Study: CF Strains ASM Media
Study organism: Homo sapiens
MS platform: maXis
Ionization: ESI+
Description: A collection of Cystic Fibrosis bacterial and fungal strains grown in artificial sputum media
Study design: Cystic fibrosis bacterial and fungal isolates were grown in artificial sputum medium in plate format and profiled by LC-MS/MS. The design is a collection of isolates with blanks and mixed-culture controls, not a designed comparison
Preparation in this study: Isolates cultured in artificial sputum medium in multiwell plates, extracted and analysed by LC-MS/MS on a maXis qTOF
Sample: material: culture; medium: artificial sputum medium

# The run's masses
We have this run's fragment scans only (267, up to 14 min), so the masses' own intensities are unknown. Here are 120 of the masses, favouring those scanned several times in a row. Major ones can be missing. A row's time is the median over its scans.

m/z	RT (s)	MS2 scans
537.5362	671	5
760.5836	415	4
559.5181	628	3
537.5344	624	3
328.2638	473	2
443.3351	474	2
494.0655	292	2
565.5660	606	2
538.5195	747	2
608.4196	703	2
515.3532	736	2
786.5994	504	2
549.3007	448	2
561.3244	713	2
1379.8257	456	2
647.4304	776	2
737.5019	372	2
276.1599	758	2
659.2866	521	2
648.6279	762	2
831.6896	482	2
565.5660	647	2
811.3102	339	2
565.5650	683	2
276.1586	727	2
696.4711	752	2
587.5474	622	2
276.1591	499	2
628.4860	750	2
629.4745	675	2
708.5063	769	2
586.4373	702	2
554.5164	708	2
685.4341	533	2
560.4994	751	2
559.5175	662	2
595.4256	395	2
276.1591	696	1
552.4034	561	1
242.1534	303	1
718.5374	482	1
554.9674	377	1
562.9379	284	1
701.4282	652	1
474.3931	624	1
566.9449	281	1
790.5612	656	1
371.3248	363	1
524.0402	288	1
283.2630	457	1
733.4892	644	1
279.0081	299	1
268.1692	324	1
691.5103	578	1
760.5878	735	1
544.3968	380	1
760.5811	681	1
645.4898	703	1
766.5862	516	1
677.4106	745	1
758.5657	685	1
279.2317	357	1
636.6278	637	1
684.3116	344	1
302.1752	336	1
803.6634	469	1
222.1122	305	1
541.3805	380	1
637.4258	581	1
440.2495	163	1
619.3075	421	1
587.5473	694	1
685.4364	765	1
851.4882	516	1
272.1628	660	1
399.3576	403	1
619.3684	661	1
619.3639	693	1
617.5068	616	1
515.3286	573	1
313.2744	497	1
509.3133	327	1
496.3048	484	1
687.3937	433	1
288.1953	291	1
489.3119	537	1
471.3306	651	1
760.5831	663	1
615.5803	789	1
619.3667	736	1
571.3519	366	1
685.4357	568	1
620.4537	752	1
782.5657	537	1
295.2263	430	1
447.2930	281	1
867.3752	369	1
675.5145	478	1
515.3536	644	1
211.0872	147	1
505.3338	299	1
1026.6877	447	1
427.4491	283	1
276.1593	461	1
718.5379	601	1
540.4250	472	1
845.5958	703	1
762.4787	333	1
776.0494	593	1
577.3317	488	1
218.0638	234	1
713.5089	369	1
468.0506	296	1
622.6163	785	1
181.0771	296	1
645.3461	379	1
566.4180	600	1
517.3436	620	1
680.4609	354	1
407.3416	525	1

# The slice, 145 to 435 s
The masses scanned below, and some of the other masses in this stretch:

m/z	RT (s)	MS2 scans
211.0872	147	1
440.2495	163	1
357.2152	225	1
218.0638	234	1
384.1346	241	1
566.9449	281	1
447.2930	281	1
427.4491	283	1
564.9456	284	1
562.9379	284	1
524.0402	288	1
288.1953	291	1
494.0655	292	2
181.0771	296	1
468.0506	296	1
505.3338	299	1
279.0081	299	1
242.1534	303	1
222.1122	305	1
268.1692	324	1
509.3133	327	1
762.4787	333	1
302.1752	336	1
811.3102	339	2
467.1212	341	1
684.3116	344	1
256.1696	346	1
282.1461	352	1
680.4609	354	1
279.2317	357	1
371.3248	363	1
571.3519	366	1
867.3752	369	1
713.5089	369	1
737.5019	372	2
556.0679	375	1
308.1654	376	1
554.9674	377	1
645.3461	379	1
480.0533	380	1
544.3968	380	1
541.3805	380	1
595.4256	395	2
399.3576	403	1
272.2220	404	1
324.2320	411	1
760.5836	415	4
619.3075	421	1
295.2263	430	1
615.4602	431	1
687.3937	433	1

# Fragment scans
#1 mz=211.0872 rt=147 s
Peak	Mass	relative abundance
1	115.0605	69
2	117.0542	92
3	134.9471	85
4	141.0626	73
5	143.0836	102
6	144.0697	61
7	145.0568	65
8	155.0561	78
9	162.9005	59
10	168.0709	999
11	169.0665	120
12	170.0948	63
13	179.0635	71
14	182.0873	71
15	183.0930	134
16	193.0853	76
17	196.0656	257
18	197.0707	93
Ion C13H11N2O+, likely [M+H]+ of C13H10N2O; structure open. Some main peaks are unassigned, so the spectrum may be mixed.

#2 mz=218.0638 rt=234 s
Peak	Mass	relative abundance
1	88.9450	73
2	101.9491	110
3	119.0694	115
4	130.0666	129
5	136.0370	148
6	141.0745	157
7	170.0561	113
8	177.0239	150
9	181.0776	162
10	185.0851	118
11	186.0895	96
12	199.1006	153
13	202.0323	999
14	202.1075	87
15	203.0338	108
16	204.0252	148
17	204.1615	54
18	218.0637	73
Ion formula probably C12H12NOS+. This scan alone may not settle the call.

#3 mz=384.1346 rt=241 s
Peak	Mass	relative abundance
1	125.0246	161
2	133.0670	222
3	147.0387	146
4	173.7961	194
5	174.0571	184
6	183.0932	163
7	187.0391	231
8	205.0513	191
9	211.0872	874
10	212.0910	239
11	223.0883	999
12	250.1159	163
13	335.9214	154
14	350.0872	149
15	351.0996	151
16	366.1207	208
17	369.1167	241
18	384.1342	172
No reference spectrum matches. No formula scored well. Fragments with one fitting formula: 125.0246 C6H5O3+.

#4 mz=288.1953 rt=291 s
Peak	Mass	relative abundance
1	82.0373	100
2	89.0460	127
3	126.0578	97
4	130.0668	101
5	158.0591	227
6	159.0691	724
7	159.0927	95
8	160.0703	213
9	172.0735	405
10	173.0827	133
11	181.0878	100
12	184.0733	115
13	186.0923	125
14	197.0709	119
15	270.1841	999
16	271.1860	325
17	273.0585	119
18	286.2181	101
Ion formula probably C18H26NO2+.
Peaks:
270.1841 C18H24NO+ (H2O lost)
186.0923 C12H12NO+
158.0591 C10H8NO+

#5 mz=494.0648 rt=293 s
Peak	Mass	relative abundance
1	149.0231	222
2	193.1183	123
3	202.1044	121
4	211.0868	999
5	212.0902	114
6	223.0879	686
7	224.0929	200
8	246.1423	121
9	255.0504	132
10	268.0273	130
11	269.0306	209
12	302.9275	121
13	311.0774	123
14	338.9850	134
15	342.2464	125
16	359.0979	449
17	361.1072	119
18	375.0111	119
Likely Nc1cc(COc2c(Cl)cc(CC(N)C(=O)O)cc2Cl)c2oc(-c3ccccc3)nc2c1 (C23H19Cl2N3O4, [M+Na]+).
Chance of each structure for C23H19Cl2N3O4 [M+Na]+:
Nc1cc(COc2c(Cl)cc(CC(N)C(=O)O)cc2Cl)c2oc(-c3ccccc3)nc2c1, p=85%
none of these, p=15%
Peaks:
375.0111 C21H9Cl2N2O+
361.1072 C20H19ClN2NaO+
359.0979 C19H16N2NaO4+
255.0504 C9H13ClN2NaO3+
149.0231 C8H5O3+

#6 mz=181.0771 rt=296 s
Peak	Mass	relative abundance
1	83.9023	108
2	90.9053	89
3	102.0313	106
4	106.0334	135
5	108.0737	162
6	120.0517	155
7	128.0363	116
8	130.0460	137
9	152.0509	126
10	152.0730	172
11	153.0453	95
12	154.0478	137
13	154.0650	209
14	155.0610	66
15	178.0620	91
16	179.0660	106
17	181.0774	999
The ion is C12H9N2+. This scan alone may not settle the call.

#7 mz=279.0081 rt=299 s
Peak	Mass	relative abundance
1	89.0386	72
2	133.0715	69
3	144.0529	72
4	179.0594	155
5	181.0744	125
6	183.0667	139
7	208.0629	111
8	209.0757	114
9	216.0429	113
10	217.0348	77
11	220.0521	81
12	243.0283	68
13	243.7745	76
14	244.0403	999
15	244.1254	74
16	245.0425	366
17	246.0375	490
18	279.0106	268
Ion formula probably C13H9Cl2N2O+.

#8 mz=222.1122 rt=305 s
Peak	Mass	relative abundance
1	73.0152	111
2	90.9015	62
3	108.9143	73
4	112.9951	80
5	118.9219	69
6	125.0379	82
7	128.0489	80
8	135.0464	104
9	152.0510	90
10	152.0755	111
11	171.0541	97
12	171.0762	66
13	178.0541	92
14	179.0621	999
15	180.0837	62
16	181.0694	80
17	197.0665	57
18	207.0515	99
Ion formula probably C12H16NO3+. This scan alone may not settle the call. Some main peaks are unassigned, so the spectrum may be mixed.

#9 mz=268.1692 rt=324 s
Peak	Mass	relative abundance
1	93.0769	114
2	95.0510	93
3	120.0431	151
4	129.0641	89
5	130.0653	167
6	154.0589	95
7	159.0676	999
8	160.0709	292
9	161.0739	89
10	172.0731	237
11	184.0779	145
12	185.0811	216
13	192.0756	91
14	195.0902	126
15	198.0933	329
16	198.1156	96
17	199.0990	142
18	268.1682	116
Ion C18H22NO+, likely [M+H]+ of C18H21NO; structure open.
Peaks:
268.1682 C18H22NO+ (precursor)
130.0653 C9H8N+
120.0431 C7H6NO+

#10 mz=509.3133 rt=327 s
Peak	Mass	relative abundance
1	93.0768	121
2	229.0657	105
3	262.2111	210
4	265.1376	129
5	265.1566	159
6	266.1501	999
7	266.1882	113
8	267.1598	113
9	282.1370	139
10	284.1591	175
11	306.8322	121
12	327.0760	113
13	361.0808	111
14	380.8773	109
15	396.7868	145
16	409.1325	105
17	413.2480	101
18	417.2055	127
Ion formula probably C32H42N2NaO2+. This scan alone may not settle the call.
Peaks:
266.1501 C16H21NNaO+
229.0657 C17H9O+

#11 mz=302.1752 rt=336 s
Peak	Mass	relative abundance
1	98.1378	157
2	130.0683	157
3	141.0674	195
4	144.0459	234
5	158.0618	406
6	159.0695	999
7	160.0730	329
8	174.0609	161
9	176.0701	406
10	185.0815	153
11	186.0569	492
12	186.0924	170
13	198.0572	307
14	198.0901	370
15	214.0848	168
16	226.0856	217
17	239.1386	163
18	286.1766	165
Ion formula probably C18H24NO3+. This scan alone may not settle the call. Some main peaks are unassigned, so the spectrum may be mixed.

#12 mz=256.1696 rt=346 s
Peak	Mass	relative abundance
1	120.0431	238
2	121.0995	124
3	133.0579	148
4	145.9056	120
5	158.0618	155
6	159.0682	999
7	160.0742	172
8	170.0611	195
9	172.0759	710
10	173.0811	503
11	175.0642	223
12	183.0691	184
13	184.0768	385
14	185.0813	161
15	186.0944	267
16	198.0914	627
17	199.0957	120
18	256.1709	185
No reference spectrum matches. Ranked ion formulas (unconfirmed): C17H22NO+, score 0.91. The first would be C17H21NO as [M+H]+. Under C17H22NO+: peaks explained: 198.0914 C13H12NO+, 184.0768 C12H10NO+, 172.0759 C11H10NO+, 170.0611 C11H8NO+, 120.0431 C7H6NO+.

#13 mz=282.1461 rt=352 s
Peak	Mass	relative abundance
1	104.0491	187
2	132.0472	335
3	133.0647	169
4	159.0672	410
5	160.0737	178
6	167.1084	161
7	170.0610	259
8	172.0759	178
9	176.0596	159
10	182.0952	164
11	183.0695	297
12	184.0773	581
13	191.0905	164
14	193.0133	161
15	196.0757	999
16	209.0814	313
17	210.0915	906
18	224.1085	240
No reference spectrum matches. No formula scored well.

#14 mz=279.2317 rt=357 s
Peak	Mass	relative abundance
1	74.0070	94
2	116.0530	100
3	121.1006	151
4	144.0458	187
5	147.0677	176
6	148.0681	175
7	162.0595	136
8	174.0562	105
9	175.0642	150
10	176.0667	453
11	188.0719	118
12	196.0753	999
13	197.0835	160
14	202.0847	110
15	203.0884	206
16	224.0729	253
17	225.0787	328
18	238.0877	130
Ion formula probably C18H31O2+. This scan alone may not settle the call. Some main peaks are unassigned, so the spectrum may be mixed.

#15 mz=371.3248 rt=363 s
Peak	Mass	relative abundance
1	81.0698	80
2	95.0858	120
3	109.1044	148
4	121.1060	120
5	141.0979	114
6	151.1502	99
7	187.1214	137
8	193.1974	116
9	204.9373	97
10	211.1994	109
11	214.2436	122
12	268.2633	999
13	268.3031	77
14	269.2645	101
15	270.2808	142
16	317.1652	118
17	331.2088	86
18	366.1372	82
Ion formula probably C21H43N2O3+.
Peaks:
270.2808 C17H36NO+
268.2633 C17H34NO+
95.0858 C7H11+
81.0698 C6H9+

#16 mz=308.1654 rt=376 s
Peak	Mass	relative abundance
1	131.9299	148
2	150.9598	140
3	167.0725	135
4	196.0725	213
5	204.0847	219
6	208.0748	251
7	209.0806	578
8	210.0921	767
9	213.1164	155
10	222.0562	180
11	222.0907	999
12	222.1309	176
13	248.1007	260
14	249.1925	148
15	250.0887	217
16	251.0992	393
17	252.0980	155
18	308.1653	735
Ion C20H22NO2+, likely [M+H]+ of C20H21NO2; structure open. Some main peaks are unassigned, so the spectrum may be mixed.

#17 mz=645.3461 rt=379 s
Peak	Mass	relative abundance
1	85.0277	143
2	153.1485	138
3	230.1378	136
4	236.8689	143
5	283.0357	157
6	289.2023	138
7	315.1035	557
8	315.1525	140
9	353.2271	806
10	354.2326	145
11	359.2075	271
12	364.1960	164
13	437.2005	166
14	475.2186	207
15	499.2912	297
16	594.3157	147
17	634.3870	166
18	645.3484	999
Ion formula probably C30H54NaO13+.
Chance of each structure for C30H54O13 [M+Na]+:
CCCCCCC(CC(=O)O)OC(=O)CC(CCCCCC)OC1OC(C)C(O)C(O)C1OC1OC(C)C(O)C(O)C1O, p=13%
CCCCCCCC(CC(=O)O)OC(=O)CC(CCCCC)OC1OC(C)C(O)C(O)C1OC1OC(C)C(O)C(O)C1O, p=9%
none of these, p=78%
Peaks:
645.3484 C30H54NaO13+ (precursor)
359.2075 C18H31O7+
289.2023 C15H29O5+
85.0277 C4H5O2+

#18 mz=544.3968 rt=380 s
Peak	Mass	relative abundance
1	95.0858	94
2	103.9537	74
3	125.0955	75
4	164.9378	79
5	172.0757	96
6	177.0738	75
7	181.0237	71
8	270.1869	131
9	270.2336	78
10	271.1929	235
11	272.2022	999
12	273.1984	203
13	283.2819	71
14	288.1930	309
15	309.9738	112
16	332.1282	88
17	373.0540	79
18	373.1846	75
Ion formula probably C36H51N2O2+. What was isolated is the M+1 isotope of that ion.

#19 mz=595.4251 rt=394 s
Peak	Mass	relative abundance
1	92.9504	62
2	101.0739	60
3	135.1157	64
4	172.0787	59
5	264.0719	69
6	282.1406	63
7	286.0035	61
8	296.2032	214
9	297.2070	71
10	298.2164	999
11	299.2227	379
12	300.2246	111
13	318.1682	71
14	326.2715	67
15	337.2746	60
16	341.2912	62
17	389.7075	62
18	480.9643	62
Ion formula probably C40H55N2O2+. This scan alone may not settle the call.
Peaks:
298.2164 C20H28NO+
296.2032 C20H26NO+
135.1157 C10H15+

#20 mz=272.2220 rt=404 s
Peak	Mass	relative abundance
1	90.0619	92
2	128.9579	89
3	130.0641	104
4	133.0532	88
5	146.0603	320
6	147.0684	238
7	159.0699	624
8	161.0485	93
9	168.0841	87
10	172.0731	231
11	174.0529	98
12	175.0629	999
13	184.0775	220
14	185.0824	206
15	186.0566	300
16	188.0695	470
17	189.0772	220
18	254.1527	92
Ion formula probably C15H30NO3+. Some main peaks are unassigned, so the spectrum may be mixed.

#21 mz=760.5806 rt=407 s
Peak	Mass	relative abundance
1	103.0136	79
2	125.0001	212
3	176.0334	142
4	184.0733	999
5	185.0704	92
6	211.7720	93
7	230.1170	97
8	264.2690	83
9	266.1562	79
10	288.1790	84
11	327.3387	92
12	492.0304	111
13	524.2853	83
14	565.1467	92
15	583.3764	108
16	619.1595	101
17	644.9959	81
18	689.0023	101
Probably PC 34:1, C42H82NO8P, as [M+H]+.
Peaks:
288.1790 C14H26NO5+
266.1562 C18H20NO+
264.2690 C18H34N+
184.0733 C5H15NO4P+
125.0001 C2H6O4P+

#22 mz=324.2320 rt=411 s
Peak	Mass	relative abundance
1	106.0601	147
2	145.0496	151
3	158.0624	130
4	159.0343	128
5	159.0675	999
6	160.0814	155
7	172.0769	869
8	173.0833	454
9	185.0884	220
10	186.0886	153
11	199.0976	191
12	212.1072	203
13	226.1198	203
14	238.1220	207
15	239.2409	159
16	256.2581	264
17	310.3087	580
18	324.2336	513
Ion formula probably C22H30NO+. Some main peaks are unassigned, so the spectrum may be mixed.

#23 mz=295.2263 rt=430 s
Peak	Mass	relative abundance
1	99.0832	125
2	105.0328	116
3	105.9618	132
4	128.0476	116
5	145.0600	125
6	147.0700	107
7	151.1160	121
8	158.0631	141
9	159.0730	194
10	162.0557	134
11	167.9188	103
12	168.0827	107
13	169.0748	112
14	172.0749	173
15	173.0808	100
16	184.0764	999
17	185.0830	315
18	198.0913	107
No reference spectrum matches. No formula scored well.

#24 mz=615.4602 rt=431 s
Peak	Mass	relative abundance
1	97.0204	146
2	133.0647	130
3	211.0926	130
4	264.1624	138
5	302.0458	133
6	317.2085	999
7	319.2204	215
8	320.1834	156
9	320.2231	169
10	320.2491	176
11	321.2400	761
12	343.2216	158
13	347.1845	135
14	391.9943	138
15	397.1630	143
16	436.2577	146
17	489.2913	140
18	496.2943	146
Ion formula probably C36H64NaO6+.
Peaks:
347.1845 C18H28NaO5+
343.2216 C20H32NaO3+
317.2085 C18H30NaO3+
211.0926 C9H16NaO4+
133.0647 C9H9O+

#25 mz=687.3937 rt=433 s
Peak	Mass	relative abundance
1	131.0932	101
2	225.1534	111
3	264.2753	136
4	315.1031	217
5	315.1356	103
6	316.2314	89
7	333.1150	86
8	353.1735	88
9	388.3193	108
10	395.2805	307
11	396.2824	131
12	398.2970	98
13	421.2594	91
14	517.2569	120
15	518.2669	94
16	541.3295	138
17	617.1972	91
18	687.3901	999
Ion formula probably C33H60NaO13+. This scan alone may not settle the call.

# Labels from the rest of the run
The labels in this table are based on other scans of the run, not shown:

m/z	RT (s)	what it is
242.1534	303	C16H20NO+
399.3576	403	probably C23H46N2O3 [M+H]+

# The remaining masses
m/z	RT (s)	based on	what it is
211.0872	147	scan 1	probably C13H10N2O [M+H]+ (the spectrum may be mixed)
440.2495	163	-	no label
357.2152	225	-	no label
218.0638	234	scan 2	tentatively C12H12NOS+
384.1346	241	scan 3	no label
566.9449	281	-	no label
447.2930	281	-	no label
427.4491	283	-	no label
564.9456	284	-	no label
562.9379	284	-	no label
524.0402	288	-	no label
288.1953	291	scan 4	tentatively C18H26NO2+
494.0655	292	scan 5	likely Nc1cc(COc2c(Cl)cc(CC(N)C(=O)O)cc2Cl)c2oc(-c3ccccc3)nc2c1, C23H19Cl2N3O4 [M+Na]+
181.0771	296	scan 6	probably C12H9N2+
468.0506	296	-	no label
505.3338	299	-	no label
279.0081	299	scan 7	tentatively C13H9Cl2N2O+
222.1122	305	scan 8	tentatively C12H16NO3+ (the spectrum may be mixed)
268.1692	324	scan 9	probably C18H21NO [M+H]+
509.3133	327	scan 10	tentatively C32H42N2NaO2+
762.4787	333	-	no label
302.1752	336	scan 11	tentatively C18H24NO3+ (the spectrum may be mixed)
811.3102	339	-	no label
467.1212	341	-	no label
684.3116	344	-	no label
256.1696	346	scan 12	no label
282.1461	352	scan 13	no label
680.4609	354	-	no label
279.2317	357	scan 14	tentatively C18H31O2+ (the spectrum may be mixed)
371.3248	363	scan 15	tentatively C21H43N2O3+
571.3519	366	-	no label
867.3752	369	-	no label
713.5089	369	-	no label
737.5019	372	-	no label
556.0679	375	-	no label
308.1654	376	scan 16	probably C20H21NO2 [M+H]+ (the spectrum may be mixed)
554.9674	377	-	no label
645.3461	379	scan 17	tentatively C30H54NaO13+
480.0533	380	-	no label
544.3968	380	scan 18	perhaps an isotope peak of C36H51N2O2+
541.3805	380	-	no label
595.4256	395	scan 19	tentatively C40H55N2O2+
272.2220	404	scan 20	tentatively C15H30NO3+ (the spectrum may be mixed)
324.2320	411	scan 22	tentatively C22H30NO+ (the spectrum may be mixed)
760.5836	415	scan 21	likely PC 34:1, C42H82NO8P [M+H]+
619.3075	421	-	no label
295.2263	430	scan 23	no label
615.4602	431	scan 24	tentatively C36H64NaO6+
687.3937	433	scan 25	tentatively C33H60NaO13+